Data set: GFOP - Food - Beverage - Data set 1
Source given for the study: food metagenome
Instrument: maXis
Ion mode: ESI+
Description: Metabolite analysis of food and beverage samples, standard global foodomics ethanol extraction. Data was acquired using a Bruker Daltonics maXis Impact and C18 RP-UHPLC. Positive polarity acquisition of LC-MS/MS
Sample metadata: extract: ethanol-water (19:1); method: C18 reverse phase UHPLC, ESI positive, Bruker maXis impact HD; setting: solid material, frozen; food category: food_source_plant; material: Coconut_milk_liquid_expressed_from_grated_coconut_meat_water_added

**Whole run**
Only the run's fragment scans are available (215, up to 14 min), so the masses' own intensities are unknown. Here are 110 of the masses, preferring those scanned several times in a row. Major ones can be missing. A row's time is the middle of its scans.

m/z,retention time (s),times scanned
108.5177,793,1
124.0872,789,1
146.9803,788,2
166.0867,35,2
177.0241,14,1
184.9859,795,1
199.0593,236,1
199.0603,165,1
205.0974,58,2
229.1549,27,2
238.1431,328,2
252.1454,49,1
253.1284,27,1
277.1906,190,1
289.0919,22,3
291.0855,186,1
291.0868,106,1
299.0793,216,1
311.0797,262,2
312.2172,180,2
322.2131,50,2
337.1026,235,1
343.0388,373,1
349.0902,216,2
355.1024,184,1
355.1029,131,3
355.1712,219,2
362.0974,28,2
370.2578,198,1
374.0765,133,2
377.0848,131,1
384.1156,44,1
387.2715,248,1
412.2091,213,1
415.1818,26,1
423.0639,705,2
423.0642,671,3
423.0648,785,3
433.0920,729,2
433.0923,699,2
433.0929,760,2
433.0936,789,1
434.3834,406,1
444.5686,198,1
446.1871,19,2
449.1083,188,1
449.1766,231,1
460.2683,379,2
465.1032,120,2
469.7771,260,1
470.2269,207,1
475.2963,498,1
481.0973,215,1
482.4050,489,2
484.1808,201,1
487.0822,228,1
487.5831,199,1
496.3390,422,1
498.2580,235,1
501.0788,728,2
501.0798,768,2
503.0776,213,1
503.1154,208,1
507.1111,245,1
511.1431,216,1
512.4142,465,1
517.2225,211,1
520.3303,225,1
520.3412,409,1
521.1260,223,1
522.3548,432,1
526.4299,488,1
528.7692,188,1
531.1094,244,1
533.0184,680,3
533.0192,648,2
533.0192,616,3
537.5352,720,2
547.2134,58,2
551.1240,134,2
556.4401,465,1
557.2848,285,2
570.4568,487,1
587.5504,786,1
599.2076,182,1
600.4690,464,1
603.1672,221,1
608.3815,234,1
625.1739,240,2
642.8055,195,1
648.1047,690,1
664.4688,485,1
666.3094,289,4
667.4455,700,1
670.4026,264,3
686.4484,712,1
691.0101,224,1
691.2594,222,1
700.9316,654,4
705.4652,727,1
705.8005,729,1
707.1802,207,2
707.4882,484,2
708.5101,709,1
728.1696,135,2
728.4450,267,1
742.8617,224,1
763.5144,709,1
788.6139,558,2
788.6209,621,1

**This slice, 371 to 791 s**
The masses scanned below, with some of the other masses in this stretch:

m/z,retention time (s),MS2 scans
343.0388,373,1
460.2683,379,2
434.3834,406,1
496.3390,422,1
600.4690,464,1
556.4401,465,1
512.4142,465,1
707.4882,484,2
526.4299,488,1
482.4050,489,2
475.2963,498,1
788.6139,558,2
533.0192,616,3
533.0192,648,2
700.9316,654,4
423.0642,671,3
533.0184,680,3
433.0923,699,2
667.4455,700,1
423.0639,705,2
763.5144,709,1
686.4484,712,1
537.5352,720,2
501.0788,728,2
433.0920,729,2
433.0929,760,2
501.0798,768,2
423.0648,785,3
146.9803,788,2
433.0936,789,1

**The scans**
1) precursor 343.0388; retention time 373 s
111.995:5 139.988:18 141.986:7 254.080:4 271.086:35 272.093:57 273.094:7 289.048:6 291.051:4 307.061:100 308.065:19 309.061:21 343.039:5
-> Neutral formula C18H12Cl2N2O ([M+H]+); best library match Boscalid, SMILES c1cc(Cl)ccc1-c1ccccc1NC(=O)c1cccnc1Cl.
Fragment ions:
m/z 139.988 C6H3ClNO+ (piece *C(=O)c1cccnc1Cl)
m/z 307.061 C18H12ClN2O+ loss of HCl
m/z 343.039 precursor

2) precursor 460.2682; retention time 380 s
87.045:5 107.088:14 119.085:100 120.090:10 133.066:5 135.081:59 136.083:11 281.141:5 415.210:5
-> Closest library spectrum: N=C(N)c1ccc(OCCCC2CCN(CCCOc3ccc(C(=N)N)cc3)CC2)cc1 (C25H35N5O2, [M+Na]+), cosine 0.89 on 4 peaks; too weak to name it. By mass alone: 87.045 C4H7O2+.

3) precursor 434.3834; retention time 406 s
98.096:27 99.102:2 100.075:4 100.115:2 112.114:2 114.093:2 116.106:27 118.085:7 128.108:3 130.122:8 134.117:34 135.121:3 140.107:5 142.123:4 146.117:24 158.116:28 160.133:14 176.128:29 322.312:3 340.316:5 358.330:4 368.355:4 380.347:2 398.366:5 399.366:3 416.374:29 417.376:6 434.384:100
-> Likely formula C24H51NO5 ([M+H]+, ion C24H52NO5+). Confidence 0.76.
Fragment ions:
m/z 98.096 C6H12N+
m/z 100.075 C5H10NO+
m/z 112.114 C7H14N+
m/z 114.093 C6H12NO+
m/z 116.106 C6H14NO+
m/z 118.085 C5H12NO2+
m/z 128.108 C7H14NO+
m/z 130.122 C7H16NO+
m/z 134.117 C6H16NO2+
m/z 140.107 C8H14NO+
m/z 142.123 C8H16NO+
m/z 146.117 C7H16NO2+
m/z 158.116 C8H16NO2+
m/z 160.133 C8H18NO2+
m/z 176.128 C8H18NO3+
m/z 322.312 C21H40NO+
m/z 358.330 C21H44NO3+ loss of C3H8O2
m/z 368.355 C23H46NO2+
m/z 398.366 C24H48NO3+ loss of 2 H2O
m/z 416.374 C24H50NO4+ loss of H2O
m/z 434.384 precursor

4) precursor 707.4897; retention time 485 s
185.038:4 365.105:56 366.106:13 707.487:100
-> Likely formula C35H72O12 ([M+Na]+, ion C35H72NaO12+). This ion alone may not settle the call. Confidence 0.79.

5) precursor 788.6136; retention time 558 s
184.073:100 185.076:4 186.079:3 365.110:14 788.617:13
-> Likely the lipid PC 36:1 (C44H86NO8P, [M+H]+). This scan alone may not settle the call. Confidence 0.77.
Fragment ions:
m/z 184.073 C5H15NO4P+
m/z 788.617 precursor

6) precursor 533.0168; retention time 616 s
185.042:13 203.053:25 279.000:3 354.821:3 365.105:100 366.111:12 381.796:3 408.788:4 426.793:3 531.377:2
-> Ranked ion formulas (unconfirmed): C25H19BrNaO7+, score 0.09.

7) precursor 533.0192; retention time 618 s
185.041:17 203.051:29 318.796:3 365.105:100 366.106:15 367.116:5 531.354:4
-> Ranked ion formulas (unconfirmed): C25H19BrNaO7+, score 0.11.

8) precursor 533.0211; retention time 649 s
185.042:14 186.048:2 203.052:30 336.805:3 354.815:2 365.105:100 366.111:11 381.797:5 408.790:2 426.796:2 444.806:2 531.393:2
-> Ranked ion formulas (unconfirmed): C25H19BrNaO7+, score 0.11.

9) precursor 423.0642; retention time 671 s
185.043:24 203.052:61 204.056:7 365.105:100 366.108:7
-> Ranked ion formulas (unconfirmed): C14H21ClNaO11+, score 0.09.

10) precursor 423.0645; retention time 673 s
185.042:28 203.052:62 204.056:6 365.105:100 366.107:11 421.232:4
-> Ranked ion formulas (unconfirmed): C14H21ClNaO11+, score 0.09.

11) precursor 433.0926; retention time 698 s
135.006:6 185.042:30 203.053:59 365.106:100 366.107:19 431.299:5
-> Ranked ion formulas (unconfirmed): C21H21O8S+, score 0.23.

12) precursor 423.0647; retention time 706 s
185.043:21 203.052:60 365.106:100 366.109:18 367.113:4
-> Ranked ion formulas (unconfirmed): C14H21ClNaO11+, score 0.11.

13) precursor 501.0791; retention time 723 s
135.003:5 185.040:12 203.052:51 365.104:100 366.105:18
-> Ranked ion formulas (unconfirmed): C19H21N2O12S+, score 0.11.

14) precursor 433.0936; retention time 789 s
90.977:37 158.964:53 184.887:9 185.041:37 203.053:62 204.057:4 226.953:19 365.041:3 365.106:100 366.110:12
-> Ranked ion formulas (unconfirmed): C14H23N2NaO10P+, score 0.23.

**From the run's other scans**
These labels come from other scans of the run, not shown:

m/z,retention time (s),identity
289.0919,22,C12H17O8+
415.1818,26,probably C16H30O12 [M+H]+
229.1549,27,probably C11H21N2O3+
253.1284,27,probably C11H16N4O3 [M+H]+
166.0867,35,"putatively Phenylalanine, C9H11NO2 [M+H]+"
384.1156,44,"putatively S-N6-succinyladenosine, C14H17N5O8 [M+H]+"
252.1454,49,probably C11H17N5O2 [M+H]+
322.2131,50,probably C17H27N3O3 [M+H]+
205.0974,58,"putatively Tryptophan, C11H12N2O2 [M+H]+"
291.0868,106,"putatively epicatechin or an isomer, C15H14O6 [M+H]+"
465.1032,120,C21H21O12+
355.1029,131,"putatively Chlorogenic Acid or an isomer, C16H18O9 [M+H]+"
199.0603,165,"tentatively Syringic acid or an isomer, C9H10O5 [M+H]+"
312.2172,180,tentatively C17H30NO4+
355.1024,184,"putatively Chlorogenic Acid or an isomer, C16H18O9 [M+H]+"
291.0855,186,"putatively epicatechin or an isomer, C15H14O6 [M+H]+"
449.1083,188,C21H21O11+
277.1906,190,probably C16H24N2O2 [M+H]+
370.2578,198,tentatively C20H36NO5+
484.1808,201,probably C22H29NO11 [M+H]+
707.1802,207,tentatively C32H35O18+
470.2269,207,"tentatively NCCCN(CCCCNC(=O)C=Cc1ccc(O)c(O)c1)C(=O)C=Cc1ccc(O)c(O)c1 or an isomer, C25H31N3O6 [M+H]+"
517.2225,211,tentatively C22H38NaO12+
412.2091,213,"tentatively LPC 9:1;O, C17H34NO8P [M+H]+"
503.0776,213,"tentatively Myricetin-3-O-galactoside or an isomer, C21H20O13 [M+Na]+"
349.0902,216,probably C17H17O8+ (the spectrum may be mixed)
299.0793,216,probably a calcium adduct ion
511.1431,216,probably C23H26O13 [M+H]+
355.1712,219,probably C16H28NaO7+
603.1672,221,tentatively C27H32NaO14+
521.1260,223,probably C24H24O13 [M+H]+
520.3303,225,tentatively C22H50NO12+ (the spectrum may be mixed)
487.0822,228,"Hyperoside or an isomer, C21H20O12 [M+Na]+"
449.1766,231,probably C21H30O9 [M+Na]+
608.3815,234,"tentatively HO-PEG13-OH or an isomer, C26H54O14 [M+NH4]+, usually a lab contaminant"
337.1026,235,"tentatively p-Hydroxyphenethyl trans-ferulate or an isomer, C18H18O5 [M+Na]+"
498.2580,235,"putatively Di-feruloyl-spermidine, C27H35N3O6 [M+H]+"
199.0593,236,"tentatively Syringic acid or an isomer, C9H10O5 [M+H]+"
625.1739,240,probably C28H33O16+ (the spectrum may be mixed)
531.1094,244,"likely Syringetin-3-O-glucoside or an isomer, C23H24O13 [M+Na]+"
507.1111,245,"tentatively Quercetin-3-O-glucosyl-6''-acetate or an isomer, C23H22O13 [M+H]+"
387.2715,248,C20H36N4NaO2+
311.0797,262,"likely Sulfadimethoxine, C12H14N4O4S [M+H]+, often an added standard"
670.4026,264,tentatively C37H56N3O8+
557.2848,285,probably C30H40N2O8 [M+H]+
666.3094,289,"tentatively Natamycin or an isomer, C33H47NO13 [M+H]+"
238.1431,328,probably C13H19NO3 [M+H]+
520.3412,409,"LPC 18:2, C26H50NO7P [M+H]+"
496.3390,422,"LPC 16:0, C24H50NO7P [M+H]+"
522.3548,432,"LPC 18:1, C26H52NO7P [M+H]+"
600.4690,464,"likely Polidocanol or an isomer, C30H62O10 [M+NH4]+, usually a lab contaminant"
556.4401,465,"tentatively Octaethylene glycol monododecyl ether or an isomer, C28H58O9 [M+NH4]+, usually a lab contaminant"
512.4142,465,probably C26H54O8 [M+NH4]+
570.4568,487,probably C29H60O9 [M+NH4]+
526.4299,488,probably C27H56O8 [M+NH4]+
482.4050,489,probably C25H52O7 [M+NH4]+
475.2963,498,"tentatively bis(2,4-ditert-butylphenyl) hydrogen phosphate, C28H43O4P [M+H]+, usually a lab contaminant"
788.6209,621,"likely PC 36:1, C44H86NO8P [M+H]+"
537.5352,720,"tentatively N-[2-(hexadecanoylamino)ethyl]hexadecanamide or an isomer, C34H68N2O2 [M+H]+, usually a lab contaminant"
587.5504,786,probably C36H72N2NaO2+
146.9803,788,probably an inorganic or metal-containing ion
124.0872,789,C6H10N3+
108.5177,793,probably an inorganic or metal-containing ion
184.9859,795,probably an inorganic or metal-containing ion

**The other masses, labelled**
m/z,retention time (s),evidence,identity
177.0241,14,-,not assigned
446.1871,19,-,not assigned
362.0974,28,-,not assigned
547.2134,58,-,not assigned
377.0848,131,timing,probably [M+Na]+ of the molecule that gives 355.1029 (putatively Chlorogenic Acid or an isomer)
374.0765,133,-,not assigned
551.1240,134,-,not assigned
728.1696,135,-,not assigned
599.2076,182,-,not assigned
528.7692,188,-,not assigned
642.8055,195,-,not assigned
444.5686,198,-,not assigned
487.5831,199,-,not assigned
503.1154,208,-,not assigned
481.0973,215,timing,probably [M+H]+ of the molecule that gives 503.0776 (tentatively Myricetin-3-O-galactoside or an isomer)
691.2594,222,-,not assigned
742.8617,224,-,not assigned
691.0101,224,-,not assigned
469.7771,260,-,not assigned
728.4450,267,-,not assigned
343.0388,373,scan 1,"putatively Boscalid, C18H12Cl2N2O [M+H]+"
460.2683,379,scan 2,not assigned
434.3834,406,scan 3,probably C24H51NO5 [M+H]+
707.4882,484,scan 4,probably C35H72O12 [M+Na]+
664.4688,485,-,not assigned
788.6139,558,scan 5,"likely PC 36:1, C44H86NO8P [M+H]+"
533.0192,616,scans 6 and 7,not assigned
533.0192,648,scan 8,not assigned
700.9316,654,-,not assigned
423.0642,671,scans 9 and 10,not assigned
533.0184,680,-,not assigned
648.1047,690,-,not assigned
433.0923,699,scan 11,not assigned
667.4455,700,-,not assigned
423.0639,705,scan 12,not assigned
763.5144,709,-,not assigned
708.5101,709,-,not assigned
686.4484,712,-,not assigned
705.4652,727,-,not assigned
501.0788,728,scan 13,not assigned
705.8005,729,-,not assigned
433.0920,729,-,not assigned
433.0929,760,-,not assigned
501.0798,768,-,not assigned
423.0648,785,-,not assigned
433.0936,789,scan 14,not assigned

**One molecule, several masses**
- At 131 s, 2 masses probably come from one molecule, putatively Chlorogenic Acid or an isomer (C16H18O9): 355.1029 [M+H]+ and 377.0848 [M+Na]+.
- At 213 s, 2 masses probably come from one molecule, tentatively Myricetin-3-O-galactoside or an isomer (C21H20O13): 503.0776 [M+Na]+ and 481.0973 [M+H]+.